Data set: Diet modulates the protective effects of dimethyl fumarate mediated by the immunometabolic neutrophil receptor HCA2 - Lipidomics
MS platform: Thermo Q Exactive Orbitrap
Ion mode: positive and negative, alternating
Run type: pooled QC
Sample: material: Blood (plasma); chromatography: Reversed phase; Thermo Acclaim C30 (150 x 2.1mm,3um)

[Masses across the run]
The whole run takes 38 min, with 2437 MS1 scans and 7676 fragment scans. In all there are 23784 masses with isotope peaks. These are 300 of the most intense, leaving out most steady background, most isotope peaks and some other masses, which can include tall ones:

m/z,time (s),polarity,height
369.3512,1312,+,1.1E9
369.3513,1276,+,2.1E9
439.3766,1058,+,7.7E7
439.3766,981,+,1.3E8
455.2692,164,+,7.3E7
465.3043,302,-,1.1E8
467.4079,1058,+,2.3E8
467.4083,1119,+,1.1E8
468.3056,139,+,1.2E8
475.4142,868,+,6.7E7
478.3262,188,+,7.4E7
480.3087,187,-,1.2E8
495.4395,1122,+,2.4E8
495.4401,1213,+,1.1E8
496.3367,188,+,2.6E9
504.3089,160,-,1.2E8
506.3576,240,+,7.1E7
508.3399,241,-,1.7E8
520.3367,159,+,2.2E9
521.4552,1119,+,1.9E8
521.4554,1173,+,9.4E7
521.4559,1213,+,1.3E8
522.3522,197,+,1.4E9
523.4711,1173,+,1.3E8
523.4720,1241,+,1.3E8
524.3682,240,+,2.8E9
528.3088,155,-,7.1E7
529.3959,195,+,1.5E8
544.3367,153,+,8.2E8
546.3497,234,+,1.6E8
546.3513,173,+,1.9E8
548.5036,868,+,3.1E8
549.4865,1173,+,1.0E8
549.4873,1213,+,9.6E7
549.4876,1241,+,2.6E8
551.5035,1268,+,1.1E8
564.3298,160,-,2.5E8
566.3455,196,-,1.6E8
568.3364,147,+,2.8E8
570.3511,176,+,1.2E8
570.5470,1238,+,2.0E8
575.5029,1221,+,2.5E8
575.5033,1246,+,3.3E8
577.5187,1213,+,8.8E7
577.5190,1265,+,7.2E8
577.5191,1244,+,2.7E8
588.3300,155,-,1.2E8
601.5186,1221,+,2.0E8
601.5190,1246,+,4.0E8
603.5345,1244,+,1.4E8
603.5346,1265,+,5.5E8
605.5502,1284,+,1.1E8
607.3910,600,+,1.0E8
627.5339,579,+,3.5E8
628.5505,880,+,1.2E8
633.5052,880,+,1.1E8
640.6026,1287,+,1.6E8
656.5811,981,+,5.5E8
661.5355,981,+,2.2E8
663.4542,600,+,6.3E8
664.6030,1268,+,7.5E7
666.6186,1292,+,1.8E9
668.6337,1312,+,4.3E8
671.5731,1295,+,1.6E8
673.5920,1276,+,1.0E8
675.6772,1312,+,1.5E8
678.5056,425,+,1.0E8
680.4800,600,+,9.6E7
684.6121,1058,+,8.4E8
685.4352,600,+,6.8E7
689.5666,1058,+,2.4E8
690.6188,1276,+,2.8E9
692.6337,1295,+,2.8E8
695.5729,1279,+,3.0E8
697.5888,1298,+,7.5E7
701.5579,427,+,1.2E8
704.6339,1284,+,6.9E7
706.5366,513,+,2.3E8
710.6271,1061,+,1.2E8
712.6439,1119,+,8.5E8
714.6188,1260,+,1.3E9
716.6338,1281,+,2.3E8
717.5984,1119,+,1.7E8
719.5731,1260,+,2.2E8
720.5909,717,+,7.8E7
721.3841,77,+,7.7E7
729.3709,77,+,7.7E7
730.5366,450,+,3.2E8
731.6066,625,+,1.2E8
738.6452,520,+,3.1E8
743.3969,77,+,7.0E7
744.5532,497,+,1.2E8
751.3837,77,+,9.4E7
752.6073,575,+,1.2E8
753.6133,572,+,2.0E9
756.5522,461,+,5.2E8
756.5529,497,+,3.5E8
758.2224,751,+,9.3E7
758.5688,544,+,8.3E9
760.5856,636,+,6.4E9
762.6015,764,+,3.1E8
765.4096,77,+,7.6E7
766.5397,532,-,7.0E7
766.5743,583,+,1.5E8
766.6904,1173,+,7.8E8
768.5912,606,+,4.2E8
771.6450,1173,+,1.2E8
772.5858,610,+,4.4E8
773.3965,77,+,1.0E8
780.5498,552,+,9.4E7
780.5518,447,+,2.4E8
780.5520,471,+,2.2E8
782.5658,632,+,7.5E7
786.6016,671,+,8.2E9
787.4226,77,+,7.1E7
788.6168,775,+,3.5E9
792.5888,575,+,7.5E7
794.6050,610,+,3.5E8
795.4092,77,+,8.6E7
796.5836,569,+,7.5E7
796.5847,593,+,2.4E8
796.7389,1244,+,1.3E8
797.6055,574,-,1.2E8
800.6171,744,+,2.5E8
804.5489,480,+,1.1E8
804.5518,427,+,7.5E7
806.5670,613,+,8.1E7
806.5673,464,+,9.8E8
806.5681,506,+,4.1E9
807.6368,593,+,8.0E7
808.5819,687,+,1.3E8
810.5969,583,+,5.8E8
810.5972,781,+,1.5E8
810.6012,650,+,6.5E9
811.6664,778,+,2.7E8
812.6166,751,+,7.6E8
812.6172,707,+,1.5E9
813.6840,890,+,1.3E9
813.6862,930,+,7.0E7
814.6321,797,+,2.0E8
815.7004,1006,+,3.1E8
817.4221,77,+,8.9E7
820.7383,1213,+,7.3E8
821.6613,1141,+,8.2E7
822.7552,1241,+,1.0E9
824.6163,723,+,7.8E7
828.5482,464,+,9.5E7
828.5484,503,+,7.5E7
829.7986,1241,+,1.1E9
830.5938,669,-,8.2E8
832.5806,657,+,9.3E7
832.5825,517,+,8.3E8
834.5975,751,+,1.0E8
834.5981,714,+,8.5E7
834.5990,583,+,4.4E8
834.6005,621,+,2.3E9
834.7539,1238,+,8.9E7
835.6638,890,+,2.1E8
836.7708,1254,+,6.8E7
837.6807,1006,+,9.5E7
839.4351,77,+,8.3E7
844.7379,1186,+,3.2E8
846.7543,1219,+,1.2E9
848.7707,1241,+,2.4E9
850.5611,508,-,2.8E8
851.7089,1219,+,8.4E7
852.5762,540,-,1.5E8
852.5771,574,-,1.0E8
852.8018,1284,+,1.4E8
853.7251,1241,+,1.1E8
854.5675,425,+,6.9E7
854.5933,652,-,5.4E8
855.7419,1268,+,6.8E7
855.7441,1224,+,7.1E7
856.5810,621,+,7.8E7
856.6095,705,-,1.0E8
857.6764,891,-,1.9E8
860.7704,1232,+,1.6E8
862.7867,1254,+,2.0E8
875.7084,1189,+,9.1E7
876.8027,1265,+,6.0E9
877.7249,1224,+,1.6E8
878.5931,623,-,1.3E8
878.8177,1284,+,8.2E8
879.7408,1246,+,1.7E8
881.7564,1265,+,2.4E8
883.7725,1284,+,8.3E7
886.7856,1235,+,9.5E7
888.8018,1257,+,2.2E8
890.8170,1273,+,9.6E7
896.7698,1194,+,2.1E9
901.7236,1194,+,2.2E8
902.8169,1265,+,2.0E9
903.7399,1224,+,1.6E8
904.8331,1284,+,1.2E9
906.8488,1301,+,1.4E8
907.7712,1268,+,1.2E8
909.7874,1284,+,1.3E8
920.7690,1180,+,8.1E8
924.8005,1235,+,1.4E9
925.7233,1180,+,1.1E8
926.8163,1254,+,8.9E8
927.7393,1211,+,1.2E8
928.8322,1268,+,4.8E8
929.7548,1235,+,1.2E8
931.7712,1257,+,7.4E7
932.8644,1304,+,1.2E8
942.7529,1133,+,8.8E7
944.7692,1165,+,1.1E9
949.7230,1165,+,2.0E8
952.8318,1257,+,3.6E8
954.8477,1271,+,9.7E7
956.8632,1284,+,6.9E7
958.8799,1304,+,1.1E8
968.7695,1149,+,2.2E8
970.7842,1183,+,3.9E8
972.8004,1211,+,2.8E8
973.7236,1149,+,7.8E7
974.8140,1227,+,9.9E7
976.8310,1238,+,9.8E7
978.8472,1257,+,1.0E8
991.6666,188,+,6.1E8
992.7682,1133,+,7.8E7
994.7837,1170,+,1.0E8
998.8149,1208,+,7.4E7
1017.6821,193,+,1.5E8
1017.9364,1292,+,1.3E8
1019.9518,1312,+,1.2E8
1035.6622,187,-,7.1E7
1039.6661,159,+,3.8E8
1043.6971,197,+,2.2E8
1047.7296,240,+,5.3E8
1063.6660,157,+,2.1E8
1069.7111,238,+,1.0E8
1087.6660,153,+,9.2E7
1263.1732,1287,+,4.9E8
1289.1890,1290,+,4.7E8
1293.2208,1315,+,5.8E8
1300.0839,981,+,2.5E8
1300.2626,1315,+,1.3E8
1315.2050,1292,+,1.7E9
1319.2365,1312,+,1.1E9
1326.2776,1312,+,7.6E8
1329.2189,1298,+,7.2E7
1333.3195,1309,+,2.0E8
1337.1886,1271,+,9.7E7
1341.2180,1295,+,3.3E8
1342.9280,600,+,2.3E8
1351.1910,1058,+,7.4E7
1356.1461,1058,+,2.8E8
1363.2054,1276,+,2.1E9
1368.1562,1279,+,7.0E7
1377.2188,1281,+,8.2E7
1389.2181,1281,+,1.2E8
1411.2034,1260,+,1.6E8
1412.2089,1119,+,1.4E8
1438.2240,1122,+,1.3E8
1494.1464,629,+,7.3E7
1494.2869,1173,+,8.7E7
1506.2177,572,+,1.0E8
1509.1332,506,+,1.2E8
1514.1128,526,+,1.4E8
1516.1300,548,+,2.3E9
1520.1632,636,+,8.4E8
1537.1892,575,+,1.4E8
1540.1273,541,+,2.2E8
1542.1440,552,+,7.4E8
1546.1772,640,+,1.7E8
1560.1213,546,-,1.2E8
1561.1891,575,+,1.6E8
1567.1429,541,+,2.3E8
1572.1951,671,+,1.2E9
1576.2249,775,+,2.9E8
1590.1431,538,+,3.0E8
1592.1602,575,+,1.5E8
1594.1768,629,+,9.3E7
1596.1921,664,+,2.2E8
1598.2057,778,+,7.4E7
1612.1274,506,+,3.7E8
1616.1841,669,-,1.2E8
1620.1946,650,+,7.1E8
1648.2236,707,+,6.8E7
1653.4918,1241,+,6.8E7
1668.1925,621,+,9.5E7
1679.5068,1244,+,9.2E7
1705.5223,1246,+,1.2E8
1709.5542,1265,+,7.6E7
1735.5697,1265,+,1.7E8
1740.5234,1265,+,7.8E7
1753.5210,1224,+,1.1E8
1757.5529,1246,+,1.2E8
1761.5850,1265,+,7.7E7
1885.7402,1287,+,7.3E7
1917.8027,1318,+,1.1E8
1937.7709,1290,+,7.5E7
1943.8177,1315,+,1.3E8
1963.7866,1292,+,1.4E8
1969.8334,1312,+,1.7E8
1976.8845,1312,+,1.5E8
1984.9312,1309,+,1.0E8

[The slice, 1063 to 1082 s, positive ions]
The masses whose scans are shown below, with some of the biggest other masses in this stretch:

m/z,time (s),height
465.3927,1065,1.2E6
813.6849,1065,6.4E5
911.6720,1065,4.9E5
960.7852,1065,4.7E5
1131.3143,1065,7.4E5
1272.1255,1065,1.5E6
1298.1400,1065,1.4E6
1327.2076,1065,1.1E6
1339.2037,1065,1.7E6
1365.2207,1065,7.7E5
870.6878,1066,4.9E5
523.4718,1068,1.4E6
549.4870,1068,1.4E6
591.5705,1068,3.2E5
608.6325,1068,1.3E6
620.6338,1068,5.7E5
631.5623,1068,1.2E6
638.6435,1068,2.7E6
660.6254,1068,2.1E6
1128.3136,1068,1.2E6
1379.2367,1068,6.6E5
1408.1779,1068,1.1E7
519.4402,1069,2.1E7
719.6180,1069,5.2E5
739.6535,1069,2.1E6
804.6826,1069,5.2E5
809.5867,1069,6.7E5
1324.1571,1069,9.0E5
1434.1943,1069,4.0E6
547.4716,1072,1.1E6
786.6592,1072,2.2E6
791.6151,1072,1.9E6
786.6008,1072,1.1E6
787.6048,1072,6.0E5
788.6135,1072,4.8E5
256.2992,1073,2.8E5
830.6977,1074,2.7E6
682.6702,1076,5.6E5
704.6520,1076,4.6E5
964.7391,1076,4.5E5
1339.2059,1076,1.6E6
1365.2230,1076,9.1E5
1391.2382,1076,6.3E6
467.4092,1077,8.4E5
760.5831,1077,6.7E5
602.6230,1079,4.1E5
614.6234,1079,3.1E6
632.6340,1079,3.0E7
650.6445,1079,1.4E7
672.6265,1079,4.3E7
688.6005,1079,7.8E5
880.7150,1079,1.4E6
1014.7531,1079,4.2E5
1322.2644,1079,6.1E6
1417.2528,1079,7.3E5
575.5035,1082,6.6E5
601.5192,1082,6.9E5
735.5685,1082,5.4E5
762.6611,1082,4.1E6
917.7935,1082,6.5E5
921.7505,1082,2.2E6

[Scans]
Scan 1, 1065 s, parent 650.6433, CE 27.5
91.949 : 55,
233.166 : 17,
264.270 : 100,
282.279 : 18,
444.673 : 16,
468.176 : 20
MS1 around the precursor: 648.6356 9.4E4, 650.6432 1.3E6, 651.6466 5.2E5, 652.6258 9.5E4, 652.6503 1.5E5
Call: [M+H]+ of Cer 18:1;O2/24:0, C42H83NO3 (rule-based lipid annotation). Double-bond positions are not determined.
Assigned peaks:
m/z 282.279 C18H36NO+
m/z 264.270 C18H34N+

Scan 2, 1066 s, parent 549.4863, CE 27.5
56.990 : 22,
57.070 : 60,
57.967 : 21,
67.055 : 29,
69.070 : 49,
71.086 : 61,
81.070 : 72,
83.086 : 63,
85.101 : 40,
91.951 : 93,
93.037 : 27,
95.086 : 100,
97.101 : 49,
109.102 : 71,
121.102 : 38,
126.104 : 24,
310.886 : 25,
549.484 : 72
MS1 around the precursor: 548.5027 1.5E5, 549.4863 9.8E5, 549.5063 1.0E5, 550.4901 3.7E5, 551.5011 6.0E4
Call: Best ion formula, uncertain: C35H65O4+. This spectrum alone may not be enough to confirm it. (p = 0.61).
Assigned peaks:
m/z 549.484 C35H65O4+ (precursor)
m/z 121.102 C9H13+
m/z 109.102 C8H13+
m/z 97.101 C7H13+
m/z 95.086 C7H11+
m/z 85.101 C6H13+
m/z 83.086 C6H11+
m/z 81.070 C6H9+
m/z 71.086 C5H11+
m/z 69.070 C5H9+
m/z 67.055 C5H7+
m/z 57.070 C4H9+

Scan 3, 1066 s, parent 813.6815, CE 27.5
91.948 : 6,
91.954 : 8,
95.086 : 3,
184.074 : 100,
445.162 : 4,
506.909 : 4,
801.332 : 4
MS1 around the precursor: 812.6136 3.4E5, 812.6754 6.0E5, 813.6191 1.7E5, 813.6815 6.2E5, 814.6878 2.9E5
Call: SM 42:2;O2, C47H93N2O6P, [M+H]+; sphingomyelin by its class-specific fragments.
Assigned peaks:
m/z 184.074 C5H15NO4P+

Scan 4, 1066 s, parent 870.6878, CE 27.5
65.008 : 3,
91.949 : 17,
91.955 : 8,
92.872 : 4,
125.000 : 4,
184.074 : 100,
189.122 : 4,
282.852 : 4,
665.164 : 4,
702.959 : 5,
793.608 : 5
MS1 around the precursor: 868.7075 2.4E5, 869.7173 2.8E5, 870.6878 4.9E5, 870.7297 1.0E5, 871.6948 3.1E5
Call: Likely formula C50H96NO8P ([M+H]+, ion C50H97NO8P+). (p = 0.92).
Assigned peaks:
m/z 793.608 C47H86O7P+
m/z 184.074 C5H15NO4P+

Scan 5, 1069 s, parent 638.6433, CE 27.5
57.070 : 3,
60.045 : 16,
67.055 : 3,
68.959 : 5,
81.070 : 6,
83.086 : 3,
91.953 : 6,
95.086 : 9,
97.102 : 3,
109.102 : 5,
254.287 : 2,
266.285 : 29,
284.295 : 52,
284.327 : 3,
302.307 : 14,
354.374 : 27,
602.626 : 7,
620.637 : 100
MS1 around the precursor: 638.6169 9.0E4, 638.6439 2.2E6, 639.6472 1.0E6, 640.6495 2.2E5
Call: Probably Cer 41:0;O2, C41H83NO3, as [M+H]+. (p = 0.80).
Assigned peaks:
m/z 620.637 C41H82NO2+ loss of H2O
m/z 602.626 C41H80NO+ loss of 2 H2O
m/z 354.374 C23H48NO+
m/z 302.307 C18H40NO2+
m/z 284.295 C18H38NO+
m/z 266.285 C18H36N+
m/z 109.102 C8H13+
m/z 95.086 C7H11+
m/z 81.070 C6H9+
m/z 60.045 C2H6NO+

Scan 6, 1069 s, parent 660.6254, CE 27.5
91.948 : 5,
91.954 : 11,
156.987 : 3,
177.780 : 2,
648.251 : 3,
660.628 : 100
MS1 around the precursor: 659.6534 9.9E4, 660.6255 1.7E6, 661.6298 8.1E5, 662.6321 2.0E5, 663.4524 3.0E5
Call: Appears at about the same time as scan 5, and the two masses fit one molecule, C41H83NO3, as [M+H]+ there and [M+Na]+ here. The ion is then C41H83NNaO3+.

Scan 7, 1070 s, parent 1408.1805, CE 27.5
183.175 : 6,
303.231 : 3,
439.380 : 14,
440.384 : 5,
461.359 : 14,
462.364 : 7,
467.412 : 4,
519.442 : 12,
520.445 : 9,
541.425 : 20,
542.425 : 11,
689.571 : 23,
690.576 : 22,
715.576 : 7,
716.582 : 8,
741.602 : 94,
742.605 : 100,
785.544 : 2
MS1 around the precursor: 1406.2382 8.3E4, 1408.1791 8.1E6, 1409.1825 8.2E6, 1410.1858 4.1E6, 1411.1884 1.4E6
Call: Best ion formula, uncertain: C86H160NaO12+. This ion alone may not settle the call. Some main peaks are unassigned, so the spectrum may be mixed.

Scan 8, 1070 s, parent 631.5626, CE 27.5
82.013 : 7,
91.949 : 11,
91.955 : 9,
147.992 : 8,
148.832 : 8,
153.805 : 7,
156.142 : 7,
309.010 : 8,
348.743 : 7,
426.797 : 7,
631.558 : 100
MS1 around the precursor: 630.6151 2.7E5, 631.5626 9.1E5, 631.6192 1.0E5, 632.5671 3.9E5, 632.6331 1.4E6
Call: Reads as inorganic or metal-containing ion. (p = 0.65)

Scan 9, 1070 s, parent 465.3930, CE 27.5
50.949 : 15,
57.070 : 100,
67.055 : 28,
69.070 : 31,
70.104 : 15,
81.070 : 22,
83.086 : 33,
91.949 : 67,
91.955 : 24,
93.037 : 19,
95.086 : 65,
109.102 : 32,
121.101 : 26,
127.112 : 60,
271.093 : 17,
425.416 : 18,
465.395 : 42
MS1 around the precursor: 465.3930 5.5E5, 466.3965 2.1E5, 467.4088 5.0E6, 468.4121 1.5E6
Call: Likely formula C29H54O5 ([M+H-H2O]+, ion C29H53O4+). A better scan would help confirm this. (p = 0.89).
Assigned peaks:
m/z 465.395 C29H53O4+ (precursor)
m/z 127.112 C8H15O+
m/z 121.101 C9H13+
m/z 109.102 C8H13+
m/z 95.086 C7H11+
m/z 83.086 C6H11+
m/z 81.070 C6H9+
m/z 69.070 C5H9+
m/z 67.055 C5H7+
m/z 57.070 C4H9+

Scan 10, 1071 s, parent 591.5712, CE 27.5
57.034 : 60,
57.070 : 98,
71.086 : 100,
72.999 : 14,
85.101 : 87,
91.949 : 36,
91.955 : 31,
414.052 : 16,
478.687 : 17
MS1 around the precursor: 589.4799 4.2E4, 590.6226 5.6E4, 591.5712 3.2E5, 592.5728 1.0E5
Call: Candidate ion formulas, none certain: C39H75O3+, score 0.70. Assuming C39H75O3+: assigned product ions: 85.101 C6H13+, 71.086 C5H11+, 57.070 C4H9+, 57.034 C3H5O+.

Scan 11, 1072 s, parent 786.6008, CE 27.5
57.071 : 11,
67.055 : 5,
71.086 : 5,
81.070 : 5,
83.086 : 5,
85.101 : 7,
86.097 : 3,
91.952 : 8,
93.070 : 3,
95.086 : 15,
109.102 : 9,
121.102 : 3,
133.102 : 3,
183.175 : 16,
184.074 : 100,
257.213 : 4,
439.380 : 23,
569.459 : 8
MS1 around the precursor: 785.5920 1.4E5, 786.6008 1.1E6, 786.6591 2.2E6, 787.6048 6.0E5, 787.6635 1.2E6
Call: Ion formula C44H85NO8P+; adduct and structure open. (p = 0.91). Class: Glycerophospholipids.
Assigned peaks:
m/z 439.380 C27H51O4+
m/z 184.074 C5H15NO4P+
m/z 183.175 C12H23O+
m/z 109.102 C8H13+
m/z 95.086 C7H11+
m/z 85.101 C6H13+
m/z 83.086 C6H11+
m/z 81.070 C6H9+
m/z 71.086 C5H11+
m/z 67.055 C5H7+
m/z 57.071 C4H9+

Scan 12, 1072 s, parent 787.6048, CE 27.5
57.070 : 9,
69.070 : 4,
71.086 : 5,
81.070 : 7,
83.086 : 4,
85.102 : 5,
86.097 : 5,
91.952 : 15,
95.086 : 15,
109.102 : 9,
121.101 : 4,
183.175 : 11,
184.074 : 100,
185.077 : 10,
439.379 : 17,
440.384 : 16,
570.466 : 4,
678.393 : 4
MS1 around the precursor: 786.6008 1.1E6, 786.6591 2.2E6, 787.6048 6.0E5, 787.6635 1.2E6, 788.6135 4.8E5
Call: Tentatively the lipid PS O-38:1 (C44H86NO9P, [M+H-H2O]+). The selected precursor is its M+1 isotope peak. (p = 0.52) The spectrum may be mixed.

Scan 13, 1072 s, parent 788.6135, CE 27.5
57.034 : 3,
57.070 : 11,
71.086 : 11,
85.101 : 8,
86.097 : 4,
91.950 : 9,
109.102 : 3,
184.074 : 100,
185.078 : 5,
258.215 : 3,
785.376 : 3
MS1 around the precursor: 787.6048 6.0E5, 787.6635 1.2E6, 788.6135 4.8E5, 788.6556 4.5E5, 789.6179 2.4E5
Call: Best ion formula, uncertain: C44H87NO8P+. (p = 0.67) The spectrum may be mixed.
Assigned peaks:
m/z 184.074 C5H15NO4P+
m/z 86.097 C5H12N+
m/z 85.101 C6H13+
m/z 71.086 C5H11+
m/z 57.070 C4H9+

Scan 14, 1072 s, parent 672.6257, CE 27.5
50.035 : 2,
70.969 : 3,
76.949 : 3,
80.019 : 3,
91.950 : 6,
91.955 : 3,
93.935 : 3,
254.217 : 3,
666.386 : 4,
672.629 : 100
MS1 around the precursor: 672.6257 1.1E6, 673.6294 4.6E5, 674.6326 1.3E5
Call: Comes out with scan 1, and the two masses fit one molecule, C42H83NO3, as [M+H]+ there and [M+Na]+ here. That would make the ion C42H83NNaO3+.

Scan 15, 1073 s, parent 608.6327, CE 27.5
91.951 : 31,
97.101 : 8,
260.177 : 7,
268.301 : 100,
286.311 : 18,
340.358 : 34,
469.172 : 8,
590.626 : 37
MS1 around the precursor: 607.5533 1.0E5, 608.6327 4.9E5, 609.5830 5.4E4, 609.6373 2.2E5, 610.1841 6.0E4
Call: Likely formula C40H81NO2 ([M+H]+, ion C40H82NO2+). (p = 0.97).
Assigned peaks:
m/z 590.626 C40H80NO+ loss of H2O
m/z 340.358 C22H46NO+
m/z 286.311 C18H40NO+
m/z 268.301 C18H38N+
m/z 97.101 C7H13+

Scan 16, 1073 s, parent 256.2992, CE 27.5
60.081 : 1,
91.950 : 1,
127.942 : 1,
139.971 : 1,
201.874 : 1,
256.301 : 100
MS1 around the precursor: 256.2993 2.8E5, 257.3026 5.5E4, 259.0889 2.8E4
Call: Ion formula C17H38N+; adduct and structure open.

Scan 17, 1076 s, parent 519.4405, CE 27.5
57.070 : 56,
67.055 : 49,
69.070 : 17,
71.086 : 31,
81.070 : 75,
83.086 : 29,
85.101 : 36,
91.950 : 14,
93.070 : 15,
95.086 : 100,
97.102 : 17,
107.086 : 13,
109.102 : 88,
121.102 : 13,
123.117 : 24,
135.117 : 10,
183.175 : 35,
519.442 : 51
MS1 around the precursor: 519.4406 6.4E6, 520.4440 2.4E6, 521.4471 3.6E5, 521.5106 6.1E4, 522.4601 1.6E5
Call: Elutes with scan 7, whose fragments include this mass, so it may be a piece broken off in the ion source. Without that clue: Best ion formula, uncertain: C33H59O4+.
Assigned peaks:
m/z 519.442 C33H59O4+ (precursor)
m/z 183.175 C12H23O+
m/z 135.117 C10H15+
m/z 123.117 C9H15+
m/z 121.102 C9H13+
m/z 109.102 C8H13+
m/z 107.086 C8H11+
m/z 97.102 C7H13+
m/z 95.086 C7H11+
m/z 93.070 C7H9+
m/z 85.101 C6H13+
m/z 83.086 C6H11+
m/z 81.070 C6H9+
m/z 71.086 C5H11+
m/z 69.070 C5H9+
m/z 67.055 C5H7+
m/z 57.070 C4H9+

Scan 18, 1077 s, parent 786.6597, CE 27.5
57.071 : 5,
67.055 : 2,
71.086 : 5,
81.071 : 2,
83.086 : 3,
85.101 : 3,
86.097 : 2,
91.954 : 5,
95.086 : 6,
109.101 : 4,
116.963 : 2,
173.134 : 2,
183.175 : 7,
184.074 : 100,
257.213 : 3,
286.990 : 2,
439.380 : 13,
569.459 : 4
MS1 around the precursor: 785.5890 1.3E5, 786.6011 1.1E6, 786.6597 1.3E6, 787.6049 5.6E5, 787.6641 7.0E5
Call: Fragments with one fitting formula: 95.086 C7H11+, 71.086 C5H11+, 57.071 C4H9+.

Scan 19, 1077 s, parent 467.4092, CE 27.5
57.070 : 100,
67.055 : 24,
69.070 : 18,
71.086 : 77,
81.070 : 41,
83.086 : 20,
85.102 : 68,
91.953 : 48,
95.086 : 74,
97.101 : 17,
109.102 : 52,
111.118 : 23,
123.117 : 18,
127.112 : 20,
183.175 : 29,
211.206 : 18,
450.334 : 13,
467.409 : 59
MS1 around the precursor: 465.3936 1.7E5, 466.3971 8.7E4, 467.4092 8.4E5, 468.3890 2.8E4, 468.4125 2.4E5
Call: Ion formula C29H55O4+; adduct and structure open. (p = 1.00). Class: Glycerolipids. Possibly formed in the source.
Assigned peaks:
m/z 467.409 C29H55O4+ (precursor)
m/z 211.206 C14H27O+
m/z 183.175 C12H23O+
m/z 127.112 C8H15O+
m/z 123.117 C9H15+
m/z 111.118 C8H15+
m/z 109.102 C8H13+
m/z 97.101 C7H13+
m/z 95.086 C7H11+
m/z 85.102 C6H13+
m/z 83.086 C6H11+
m/z 81.070 C6H9+
m/z 71.086 C5H11+
m/z 69.070 C5H9+
m/z 67.055 C5H7+
m/z 57.070 C4H9+

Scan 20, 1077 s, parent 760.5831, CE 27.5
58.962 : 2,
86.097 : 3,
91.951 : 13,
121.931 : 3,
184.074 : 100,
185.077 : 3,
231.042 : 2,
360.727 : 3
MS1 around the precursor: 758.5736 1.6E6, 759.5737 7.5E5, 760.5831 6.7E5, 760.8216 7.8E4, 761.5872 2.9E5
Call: [M+H]+ of PC 34:1, C42H82NO8P (rule-based lipid annotation).
Assigned peaks:
m/z 184.074 C5H15NO4P+

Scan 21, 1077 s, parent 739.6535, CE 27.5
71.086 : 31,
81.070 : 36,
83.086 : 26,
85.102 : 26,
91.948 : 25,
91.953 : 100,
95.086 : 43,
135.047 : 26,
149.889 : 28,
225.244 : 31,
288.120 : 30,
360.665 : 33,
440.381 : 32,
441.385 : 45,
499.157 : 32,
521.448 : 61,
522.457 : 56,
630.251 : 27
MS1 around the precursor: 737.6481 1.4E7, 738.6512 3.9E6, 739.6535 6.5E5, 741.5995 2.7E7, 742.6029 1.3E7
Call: Best ion formula, uncertain: C44H87N2O6+. This ion alone may not settle the call. (p = 0.86).
Assigned peaks:
m/z 522.457 C32H60NO4+
m/z 95.086 C7H11+
m/z 85.102 C6H13+
m/z 83.086 C6H11+
m/z 81.070 C6H9+
m/z 71.086 C5H11+

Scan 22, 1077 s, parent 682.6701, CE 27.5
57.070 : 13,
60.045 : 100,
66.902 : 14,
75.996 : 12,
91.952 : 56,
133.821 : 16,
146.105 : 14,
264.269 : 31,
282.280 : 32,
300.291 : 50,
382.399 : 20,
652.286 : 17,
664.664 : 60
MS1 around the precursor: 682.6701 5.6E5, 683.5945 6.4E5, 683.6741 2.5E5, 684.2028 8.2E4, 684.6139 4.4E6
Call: Tentatively the lipid Cer 43:0;O3 (C43H87NO4, [M+H]+). (p = 0.67).
Assigned peaks:
m/z 664.664 C43H86NO3+ loss of H2O
m/z 300.291 C18H38NO2+
m/z 282.280 C18H36NO+
m/z 264.269 C18H34N+
m/z 60.045 C2H6NO+
m/z 57.070 C4H9+

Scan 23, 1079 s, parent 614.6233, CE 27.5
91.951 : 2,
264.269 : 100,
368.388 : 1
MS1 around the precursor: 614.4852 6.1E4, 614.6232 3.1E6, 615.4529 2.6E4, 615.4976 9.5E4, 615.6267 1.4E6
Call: Likely formula C42H83NO3 ([M+H-2H2O]+, ion C42H80NO+). (p = 0.83).
Assigned peaks:
m/z 264.269 C18H34N+

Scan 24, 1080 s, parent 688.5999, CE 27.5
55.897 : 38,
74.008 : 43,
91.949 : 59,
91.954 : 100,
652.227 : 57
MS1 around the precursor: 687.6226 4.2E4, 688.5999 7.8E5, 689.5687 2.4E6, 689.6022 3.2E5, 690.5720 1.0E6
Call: This mass peaks at the same time as that of scan 1, and the two masses fit one molecule, C42H83NO3, as [M+H]+ there and [M+K]+ here. From this scan alone: Reads as inorganic or metal-containing ion. (p = 0.65)

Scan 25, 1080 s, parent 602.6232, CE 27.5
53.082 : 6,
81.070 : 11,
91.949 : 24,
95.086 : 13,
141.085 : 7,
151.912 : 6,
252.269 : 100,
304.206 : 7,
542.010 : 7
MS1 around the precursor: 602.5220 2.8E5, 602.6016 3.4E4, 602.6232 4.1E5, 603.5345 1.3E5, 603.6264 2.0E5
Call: Fragments with one fitting formula: 95.086 C7H11+, 81.070 C6H9+. Candidate ion formulas, none certain: C41H80NO+, score 0.49.

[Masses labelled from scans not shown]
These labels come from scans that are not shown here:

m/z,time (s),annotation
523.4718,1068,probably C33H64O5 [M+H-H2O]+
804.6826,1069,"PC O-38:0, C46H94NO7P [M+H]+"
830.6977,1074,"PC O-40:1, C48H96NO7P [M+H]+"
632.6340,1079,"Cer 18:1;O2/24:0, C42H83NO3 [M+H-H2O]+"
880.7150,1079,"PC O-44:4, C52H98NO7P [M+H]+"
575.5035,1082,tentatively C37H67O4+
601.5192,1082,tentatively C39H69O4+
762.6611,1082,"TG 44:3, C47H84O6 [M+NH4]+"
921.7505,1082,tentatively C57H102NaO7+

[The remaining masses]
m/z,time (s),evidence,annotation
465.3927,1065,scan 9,probably C29H54O5 [M+H-H2O]+
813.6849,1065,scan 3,"SM 42:2;O2, C47H93N2O6P [M+H]+"
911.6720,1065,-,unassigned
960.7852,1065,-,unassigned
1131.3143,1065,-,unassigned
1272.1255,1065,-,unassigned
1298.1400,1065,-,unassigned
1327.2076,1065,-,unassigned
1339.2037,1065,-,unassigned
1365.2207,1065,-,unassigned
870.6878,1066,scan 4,probably C50H96NO8P [M+H]+
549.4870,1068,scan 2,tentatively C35H65O4+
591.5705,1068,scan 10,unassigned
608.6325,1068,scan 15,probably C40H81NO2 [M+H]+
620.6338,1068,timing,probably [M+H-H2O]+ of the molecule that gives 638.6435 (likely Cer 41:0;O2)
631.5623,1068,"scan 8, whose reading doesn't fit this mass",unassigned
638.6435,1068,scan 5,"likely Cer 41:0;O2, C41H83NO3 [M+H]+"
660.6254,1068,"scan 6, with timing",probably [M+Na]+ of the molecule that gives 638.6435 (likely Cer 41:0;O2)
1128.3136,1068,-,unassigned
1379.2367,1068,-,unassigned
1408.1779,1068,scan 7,tentatively C86H160NaO12+ (the spectrum may be mixed)
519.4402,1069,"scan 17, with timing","C33H59O4+, probably an in-source fragment of the molecule that gives 1408.1779 (tentatively C86H160NaO12+)"
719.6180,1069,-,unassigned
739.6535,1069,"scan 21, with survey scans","probably an isotope peak of 736.6447, and not the ion that its scan alone suggests"
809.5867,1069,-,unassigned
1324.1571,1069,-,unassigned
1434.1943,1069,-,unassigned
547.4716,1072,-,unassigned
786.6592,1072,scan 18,unassigned
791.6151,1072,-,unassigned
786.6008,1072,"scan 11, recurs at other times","C44H85NO8P+ (perhaps background, or a peak's tail)"
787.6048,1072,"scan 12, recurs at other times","perhaps an isotope peak of C44H85NO8P+ (perhaps background, or a peak's tail)"
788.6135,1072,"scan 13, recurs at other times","tentatively C44H87NO8P+ (the spectrum may be mixed) (perhaps background, or a peak's tail)"
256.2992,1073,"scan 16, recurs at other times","probably C17H38N+ (perhaps background, or a peak's tail)"
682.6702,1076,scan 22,"tentatively Cer 43:0;O3, C43H87NO4 [M+H]+"
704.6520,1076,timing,probably [M+Na]+ of the molecule that gives 682.6702 (tentatively Cer 43:0;O3)
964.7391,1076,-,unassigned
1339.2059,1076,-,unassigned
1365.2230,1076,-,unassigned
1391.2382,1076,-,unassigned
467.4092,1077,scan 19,C29H55O4+
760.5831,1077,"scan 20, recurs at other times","PC 34:1, C42H82NO8P [M+H]+ (perhaps background, or a peak's tail)"
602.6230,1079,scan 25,unassigned
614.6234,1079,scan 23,probably C42H83NO3 [M+H-2H2O]+
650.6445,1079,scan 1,"Cer 18:1;O2/24:0, C42H83NO3 [M+H]+"
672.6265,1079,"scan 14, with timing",probably [M+Na]+ of the molecule that gives 650.6445 (Cer 18:1;O2/24:0)
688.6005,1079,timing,probably [M+K]+ of the molecule that gives 650.6445 (Cer 18:1;O2/24:0)
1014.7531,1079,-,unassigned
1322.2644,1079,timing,probably [2M+Na]+ of the molecule that gives 650.6445 (Cer 18:1;O2/24:0)
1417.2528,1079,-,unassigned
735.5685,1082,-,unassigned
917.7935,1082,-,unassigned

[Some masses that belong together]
- At 1068 s, 3 masses probably come from one molecule, likely Cer 41:0;O2 (C41H83NO3): 638.6435 [M+H]+, 660.6254 [M+Na]+ and 620.6338 [M+H-H2O]+.
- At 1076 s, 2 masses probably come from one molecule, tentatively Cer 43:0;O3 (C43H87NO4): 682.6702 [M+H]+ and 704.6520 [M+Na]+.
- At 1079 s, 4 masses probably come from one molecule, Cer 18:1;O2/24:0 (C42H83NO3): 650.6445 [M+H]+, 672.6265 [M+Na]+, 688.6005 [M+K]+ and 1322.2644 [2M+Na]+.